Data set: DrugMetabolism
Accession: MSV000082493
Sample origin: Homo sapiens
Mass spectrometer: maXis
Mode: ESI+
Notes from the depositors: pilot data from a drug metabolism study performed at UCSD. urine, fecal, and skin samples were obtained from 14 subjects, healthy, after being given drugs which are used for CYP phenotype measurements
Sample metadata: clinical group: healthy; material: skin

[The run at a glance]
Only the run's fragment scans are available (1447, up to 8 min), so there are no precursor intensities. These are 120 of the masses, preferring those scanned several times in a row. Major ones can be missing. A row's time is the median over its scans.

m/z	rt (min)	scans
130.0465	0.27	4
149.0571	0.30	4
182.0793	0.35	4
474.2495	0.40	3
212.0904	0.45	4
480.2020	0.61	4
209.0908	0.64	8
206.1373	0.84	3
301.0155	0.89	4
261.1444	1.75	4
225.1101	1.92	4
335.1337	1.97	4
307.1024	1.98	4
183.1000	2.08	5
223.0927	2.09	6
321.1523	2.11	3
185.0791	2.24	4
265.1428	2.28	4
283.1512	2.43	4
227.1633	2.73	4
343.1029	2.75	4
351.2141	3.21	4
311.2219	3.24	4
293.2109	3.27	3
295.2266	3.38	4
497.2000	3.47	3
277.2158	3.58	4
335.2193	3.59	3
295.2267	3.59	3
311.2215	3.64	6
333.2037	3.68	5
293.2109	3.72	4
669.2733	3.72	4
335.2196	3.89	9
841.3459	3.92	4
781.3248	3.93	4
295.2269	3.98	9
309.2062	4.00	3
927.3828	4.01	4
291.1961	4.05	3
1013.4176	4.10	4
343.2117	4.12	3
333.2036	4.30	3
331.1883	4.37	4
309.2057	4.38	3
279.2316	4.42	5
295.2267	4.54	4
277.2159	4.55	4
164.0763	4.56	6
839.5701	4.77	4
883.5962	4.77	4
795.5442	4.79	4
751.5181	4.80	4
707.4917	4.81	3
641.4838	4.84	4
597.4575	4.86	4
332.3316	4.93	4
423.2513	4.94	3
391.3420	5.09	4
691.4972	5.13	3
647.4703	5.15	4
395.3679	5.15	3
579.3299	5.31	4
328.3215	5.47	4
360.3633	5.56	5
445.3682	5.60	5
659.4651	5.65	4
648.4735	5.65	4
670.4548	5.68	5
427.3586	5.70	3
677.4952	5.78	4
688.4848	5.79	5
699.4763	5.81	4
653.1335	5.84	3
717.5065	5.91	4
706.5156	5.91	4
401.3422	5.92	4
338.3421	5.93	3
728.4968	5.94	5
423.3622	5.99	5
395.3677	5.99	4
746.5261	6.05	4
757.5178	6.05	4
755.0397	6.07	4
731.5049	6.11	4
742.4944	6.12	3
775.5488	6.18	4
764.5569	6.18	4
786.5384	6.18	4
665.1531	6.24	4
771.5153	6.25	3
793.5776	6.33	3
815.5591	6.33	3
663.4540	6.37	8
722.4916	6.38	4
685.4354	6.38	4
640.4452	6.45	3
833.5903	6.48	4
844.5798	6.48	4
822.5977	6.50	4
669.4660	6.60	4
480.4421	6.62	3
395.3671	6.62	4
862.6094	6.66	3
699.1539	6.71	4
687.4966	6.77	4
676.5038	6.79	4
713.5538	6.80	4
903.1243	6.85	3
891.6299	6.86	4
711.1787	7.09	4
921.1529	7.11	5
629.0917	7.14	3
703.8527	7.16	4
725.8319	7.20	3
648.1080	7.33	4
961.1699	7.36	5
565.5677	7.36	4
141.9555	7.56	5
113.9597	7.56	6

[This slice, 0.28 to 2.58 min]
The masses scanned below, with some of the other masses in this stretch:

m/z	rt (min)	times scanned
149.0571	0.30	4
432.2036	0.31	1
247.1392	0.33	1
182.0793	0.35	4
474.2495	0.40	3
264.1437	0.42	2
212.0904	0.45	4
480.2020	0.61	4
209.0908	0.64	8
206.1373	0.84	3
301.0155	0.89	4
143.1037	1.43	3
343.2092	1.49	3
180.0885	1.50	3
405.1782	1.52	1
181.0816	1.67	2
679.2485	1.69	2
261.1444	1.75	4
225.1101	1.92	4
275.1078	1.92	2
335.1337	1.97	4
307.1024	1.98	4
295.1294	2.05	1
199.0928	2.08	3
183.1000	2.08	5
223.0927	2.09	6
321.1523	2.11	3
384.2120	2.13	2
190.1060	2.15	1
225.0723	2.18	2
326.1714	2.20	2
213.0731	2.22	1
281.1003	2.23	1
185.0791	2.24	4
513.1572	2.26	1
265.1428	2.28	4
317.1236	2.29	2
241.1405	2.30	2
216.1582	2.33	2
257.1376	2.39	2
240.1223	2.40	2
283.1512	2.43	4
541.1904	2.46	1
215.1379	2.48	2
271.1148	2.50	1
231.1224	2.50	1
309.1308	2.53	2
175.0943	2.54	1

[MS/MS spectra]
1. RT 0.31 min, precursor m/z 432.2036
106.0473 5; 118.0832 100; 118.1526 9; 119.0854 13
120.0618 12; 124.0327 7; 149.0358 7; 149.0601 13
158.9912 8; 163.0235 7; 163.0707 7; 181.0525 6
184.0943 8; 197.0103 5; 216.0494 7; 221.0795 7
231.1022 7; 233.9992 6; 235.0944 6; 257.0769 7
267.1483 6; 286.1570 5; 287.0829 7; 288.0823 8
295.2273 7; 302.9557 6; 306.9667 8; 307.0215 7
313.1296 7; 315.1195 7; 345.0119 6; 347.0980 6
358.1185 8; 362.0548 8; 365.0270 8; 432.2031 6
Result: Ion formula probably C23H30NO7+. A better scan would help confirm this.

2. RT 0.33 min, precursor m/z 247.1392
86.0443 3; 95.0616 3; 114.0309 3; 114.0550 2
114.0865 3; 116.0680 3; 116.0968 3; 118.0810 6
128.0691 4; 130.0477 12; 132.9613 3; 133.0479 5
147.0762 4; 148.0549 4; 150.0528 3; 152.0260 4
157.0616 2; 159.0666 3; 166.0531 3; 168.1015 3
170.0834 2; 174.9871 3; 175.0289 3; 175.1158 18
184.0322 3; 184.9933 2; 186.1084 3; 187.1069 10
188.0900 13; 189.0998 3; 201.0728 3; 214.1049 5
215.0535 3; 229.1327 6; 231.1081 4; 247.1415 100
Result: Ion C9H19N4O4+, likely [M+H]+ of C9H18N4O4; structure open. A better scan would help confirm this.
Peaks:
- m/z 95.0616 C5H7N2+
- m/z 114.0550 C5H8NO2+
- m/z 128.0691 C6H10NO2+
- m/z 133.0479 C5H9O4+
- m/z 147.0762 C5H11N2O3+
- m/z 157.0616 C6H9N2O3+ (loss of C3H10N2O)
- m/z 159.0666 C8H7N4+
- m/z 187.1069 C8H15N2O3+ (loss of CH4N2O)
- m/z 188.0900 C8H14NO4+ (loss of CH5N3)
- m/z 231.1081 C8H15N4O4+ (loss of CH4)
- m/z 247.1415 C9H19N4O4+ (precursor)
Possible structures for C9H18N4O4 [M+H]+ (probability):
- CC(O)C(=O)NC(CCCNC(=N)N)C(=O)O (in silico) (0.15)
- none of these (0.85)

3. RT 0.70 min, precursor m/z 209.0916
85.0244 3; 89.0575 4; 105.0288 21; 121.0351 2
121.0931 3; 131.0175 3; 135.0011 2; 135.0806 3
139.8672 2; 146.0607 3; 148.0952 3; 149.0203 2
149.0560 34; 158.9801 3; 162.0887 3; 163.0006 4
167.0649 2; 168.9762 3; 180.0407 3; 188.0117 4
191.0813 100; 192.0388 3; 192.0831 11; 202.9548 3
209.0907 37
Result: Ion formula probably C10H13N2O3+.
Peaks:
- m/z 105.0288 C2H5N2O3+
- m/z 191.0813 C10H11N2O2+ (loss of H2O)
- m/z 209.0907 C10H13N2O3+ (precursor)

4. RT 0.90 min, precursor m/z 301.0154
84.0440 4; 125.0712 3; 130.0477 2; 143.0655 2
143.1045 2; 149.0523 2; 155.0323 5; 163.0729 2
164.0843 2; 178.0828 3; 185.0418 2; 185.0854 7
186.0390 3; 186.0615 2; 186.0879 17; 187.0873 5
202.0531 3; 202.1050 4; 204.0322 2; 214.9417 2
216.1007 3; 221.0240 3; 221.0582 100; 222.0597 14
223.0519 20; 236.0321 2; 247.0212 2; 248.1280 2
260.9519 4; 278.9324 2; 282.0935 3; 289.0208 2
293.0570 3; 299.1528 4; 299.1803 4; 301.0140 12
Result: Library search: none. Formula candidates: C10H10ClN4O3S+, score 0.13. Neutral losses: SO3 to 221.0582.

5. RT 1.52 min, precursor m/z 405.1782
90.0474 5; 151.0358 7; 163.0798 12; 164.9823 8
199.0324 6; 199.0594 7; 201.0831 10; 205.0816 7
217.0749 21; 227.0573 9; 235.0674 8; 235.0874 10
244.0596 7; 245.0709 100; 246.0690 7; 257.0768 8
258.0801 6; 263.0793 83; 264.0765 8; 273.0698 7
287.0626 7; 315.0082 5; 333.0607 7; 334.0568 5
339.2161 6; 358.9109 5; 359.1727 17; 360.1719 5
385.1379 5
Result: Ion formula probably C24H25N2O4+. A better scan would help confirm this.
Peaks:
- m/z 217.0749 C15H9N2+
- m/z 235.0874 C15H11N2O+
- m/z 244.0596 C13H10NO4+
- m/z 245.0709 C16H9N2O+
- m/z 263.0793 C16H11N2O2+
- m/z 359.1727 C23H23N2O2+ (loss of CH2O2)

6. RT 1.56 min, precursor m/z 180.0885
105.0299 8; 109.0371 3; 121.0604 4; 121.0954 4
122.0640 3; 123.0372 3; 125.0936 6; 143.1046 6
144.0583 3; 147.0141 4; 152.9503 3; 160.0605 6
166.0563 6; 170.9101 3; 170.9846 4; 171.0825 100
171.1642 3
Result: Ion formula probably C6H14NO5+. May be an in-source fragment. Much of the strong signal is not assigned to this ion.

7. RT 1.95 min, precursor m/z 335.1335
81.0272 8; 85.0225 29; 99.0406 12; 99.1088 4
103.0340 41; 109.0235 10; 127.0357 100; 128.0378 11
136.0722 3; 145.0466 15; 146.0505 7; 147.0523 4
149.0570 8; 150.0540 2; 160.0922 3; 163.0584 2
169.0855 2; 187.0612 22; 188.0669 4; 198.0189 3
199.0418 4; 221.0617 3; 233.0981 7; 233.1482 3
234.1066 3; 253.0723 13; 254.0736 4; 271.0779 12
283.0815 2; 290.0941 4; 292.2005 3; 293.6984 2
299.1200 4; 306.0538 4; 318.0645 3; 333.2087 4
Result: Ion formula C14H23O9+; adduct and structure open. A better scan would help confirm this. Much of the strong signal is not assigned to this ion.

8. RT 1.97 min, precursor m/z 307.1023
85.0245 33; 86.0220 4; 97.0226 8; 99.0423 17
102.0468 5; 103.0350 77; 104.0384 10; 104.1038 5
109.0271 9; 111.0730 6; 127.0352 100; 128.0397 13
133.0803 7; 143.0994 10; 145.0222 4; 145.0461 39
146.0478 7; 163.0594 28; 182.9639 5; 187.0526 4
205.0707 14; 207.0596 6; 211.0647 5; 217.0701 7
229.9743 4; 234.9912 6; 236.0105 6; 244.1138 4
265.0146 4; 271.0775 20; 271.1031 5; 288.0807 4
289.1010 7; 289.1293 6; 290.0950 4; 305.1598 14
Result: Ion formula probably C12H19O9+. A better scan would help confirm this. Much of the strong signal is not assigned to this ion.

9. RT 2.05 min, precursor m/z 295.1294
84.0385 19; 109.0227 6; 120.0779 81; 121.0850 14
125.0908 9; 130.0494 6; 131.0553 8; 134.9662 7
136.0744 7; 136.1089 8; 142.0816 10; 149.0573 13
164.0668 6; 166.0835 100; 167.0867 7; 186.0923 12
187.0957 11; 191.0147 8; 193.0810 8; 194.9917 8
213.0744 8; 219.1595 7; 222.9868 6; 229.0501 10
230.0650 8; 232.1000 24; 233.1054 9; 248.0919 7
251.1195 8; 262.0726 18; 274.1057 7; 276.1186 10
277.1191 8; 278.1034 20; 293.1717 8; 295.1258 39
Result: Tentatively Glutamylphenylalanine, NC(CCC(=O)NC(Cc1ccccc1)C(=O)O)C(=O)O (C14H18N2O5, [M+H]+). Likely class: Carboxylic acids and derivatives.
Peaks:
- m/z 121.0850 C5H13O3+
- m/z 130.0494 C5H8NO3+
- m/z 136.0744 C8H10NO+
- m/z 149.0573 C9H9O2+
- m/z 186.0923 C12H12NO+
- m/z 187.0957 C9H15O4+
- m/z 193.0810 C6H13N2O5+
- m/z 213.0744 C10H13O5+ (loss of C4H6N2)
- m/z 248.0919 C13H14NO4+ (loss of CH5NO)
- m/z 277.1191 C14H17N2O4+ (loss of H2O)
- m/z 278.1034 C14H16NO5+ (loss of NH3)
- m/z 295.1258 C14H19N2O5+ (precursor)
Possible structures for C14H18N2O5 [M+H]+ (probability):
- Glutamylphenylalanine, NC(CCC(=O)NC(Cc1ccccc1)C(=O)O)C(=O)O (0.61)
- none of these (0.39)

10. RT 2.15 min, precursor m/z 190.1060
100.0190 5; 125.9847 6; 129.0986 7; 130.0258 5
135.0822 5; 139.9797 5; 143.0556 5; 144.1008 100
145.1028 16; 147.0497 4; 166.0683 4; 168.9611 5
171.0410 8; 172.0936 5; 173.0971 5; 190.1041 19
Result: Ion formula C8H16NO4+; adduct and structure open. A better scan would help confirm this.
Peaks:
- m/z 144.1008 C7H14NO2+ (loss of CH2O2)

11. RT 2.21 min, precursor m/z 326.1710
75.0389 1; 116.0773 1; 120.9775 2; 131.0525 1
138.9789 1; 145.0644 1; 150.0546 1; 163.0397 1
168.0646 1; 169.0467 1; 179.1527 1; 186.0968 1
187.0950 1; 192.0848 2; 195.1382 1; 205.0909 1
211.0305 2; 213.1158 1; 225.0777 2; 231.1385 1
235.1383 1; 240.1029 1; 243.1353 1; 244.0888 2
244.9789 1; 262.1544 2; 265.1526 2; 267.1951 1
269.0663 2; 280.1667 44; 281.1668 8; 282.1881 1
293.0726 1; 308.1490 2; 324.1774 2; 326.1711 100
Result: Ion C15H24N3O5+, likely [M+H]+ of C15H23N3O5; structure open. Likely class: Carboxylic acids and derivatives. A better scan would help confirm this.
Peaks:
- m/z 265.1526 C14H21N2O3+ (loss of CH3NO2)
- m/z 280.1667 C14H22N3O3+ (loss of CH2O2)
- m/z 326.1711 C15H24N3O5+ (precursor)
Possible structures for C15H23N3O5 [M+H]+ (probability):
- O=C(O)CCCCCCCC(=O)NC(Cc1cnc[nH]1)C(=O)O (in silico) (0.14)
- none of these (0.86)

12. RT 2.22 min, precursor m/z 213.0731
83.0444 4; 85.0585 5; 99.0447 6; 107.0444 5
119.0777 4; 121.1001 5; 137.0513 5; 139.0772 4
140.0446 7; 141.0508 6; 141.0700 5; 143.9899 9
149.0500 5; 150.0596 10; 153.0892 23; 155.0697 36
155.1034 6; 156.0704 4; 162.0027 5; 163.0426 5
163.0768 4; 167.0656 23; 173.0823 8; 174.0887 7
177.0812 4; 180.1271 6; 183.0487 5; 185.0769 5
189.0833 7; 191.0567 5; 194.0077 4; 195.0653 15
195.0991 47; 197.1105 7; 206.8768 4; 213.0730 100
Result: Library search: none. No confident formula. Neutral losses: CH2O2 to 167.0656. Fragments with one fitting formula: 141.0700 C11H9+.

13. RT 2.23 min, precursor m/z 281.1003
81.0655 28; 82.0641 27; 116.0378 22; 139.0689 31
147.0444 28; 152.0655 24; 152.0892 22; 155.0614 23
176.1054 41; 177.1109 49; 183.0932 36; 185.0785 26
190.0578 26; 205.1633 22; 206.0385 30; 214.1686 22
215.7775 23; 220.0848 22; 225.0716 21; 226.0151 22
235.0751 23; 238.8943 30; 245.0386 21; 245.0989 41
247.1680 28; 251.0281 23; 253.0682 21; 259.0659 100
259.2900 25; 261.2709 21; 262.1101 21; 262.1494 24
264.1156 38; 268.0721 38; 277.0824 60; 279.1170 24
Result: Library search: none. No confident formula. Neutral losses: C2H4 to 253.0682.

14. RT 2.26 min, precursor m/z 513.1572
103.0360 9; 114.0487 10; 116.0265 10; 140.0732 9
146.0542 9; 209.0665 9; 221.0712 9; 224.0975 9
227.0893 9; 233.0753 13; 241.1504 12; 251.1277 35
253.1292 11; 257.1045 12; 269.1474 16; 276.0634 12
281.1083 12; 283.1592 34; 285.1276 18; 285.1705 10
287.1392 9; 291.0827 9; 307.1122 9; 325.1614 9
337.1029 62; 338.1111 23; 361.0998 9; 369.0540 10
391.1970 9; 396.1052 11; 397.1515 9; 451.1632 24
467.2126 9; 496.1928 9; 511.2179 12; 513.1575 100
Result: Ion formula probably C21H30NaO13+. A better scan would help confirm this.
Peaks:
- m/z 209.0665 C7H13O7+
- m/z 233.0753 C11H14NaO4+
- m/z 251.1277 C14H19O4+
- m/z 253.1292 C10H21O7+
- m/z 269.1474 C16H22NaO2+
- m/z 285.1276 C12H22NaO6+
- m/z 285.1705 C15H25O5+
- m/z 307.1122 C14H20NaO6+
- m/z 397.1515 C19H25O9+
- m/z 513.1575 C21H30NaO13+ (precursor)

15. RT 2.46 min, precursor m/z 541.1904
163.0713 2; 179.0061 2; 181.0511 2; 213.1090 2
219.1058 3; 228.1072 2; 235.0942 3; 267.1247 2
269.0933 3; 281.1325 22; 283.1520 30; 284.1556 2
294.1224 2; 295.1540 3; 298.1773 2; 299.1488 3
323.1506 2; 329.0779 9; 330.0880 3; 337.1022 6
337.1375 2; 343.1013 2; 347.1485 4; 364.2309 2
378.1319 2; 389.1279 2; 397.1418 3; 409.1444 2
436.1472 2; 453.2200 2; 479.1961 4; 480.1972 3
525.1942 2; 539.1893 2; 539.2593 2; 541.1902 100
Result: Ion C23H34NaO13+, likely [M+Na]+ of C23H34O13; structure open. Likely class: Saccharolipids. This ion alone may not settle the call.
Peaks:
- m/z 163.0713 C8H12NaO2+
- m/z 295.1540 C16H23O5+
- m/z 299.1488 C15H23O6+
- m/z 323.1506 C17H23O6+
- m/z 337.1022 C20H17O5+
- m/z 389.1279 C13H25O13+
- m/z 397.1418 C17H26NaO9+
- m/z 409.1444 C18H26NaO9+
- m/z 541.1902 C23H34NaO13+ (precursor)

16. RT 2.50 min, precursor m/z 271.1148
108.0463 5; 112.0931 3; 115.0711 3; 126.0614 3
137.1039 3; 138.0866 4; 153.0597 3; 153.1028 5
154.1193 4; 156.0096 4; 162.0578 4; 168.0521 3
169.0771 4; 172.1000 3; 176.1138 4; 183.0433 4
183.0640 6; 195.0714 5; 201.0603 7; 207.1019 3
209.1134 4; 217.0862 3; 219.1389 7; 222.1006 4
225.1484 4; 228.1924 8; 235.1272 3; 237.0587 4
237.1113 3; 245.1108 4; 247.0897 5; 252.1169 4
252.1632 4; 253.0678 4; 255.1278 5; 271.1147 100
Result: Ion formula probably C11H20NaO6+. The call may need more than this one scan.

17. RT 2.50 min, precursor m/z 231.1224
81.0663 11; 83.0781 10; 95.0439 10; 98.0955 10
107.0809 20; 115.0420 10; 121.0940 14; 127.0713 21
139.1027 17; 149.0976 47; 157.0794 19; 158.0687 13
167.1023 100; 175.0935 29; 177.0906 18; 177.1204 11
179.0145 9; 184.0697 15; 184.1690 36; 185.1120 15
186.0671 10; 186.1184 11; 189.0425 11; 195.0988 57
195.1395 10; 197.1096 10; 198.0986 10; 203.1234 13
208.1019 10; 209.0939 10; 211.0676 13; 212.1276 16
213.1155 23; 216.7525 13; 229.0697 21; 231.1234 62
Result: Ion formula probably C11H19O5+. Much of the strong signal is not assigned to this ion.

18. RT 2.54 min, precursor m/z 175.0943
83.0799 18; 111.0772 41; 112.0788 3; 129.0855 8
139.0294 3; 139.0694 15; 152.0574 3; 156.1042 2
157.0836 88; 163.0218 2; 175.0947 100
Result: Ion C8H15O4+, likely [M+H]+ of C8H14O4; structure open. A better scan would help confirm this.
Peaks:
- m/z 157.0836 C8H13O3+ (loss of H2O)
- m/z 175.0947 C8H15O4+ (precursor)
Possible structures for C8H14O4 [M+H]+ (probability):
- Suberic acid, O=C(O)CCCCCCC(=O)O (0.25)
- none of these (0.75)

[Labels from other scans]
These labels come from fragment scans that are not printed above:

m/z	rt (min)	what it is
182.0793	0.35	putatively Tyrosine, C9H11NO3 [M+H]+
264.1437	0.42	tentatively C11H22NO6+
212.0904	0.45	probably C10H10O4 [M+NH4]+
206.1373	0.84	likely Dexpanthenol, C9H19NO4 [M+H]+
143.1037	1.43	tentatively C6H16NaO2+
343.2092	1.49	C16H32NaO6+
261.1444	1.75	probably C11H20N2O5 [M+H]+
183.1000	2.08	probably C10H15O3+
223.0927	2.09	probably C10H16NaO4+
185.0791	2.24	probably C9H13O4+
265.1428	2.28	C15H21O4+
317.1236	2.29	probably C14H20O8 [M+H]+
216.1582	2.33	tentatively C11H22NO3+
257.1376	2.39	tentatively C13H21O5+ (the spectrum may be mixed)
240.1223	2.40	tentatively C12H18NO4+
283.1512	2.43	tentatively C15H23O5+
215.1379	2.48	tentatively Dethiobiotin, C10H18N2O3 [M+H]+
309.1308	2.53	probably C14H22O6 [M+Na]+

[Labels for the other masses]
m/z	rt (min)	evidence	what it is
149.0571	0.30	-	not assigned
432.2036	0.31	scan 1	tentatively C23H30NO7+
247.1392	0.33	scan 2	probably C9H18N4O4 [M+H]+
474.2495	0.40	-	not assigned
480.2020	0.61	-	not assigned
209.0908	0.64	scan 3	tentatively C10H13N2O3+
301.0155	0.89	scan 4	not assigned
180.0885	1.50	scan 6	tentatively C6H14NO5+ (the spectrum may be mixed)
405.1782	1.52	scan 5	tentatively C24H25N2O4+
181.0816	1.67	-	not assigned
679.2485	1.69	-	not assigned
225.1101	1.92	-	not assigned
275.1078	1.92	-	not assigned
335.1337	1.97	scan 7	probably C14H23O9+ (the spectrum may be mixed)
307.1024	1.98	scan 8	tentatively C12H19O9+ (the spectrum may be mixed)
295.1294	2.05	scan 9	tentatively Glutamylphenylalanine, C14H18N2O5 [M+H]+
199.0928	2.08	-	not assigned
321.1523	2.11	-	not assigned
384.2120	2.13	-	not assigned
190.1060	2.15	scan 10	probably C8H16NO4+
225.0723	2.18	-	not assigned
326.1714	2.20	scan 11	probably C15H23N3O5 [M+H]+
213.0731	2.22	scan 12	not assigned
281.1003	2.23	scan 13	not assigned
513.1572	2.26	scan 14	tentatively C21H30NaO13+
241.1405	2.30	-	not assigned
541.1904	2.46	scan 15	probably C23H34O13 [M+Na]+
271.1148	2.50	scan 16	tentatively C11H20NaO6+
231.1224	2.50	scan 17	tentatively C11H19O5+ (the spectrum may be mixed)
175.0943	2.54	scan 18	probably C8H14O4 [M+H]+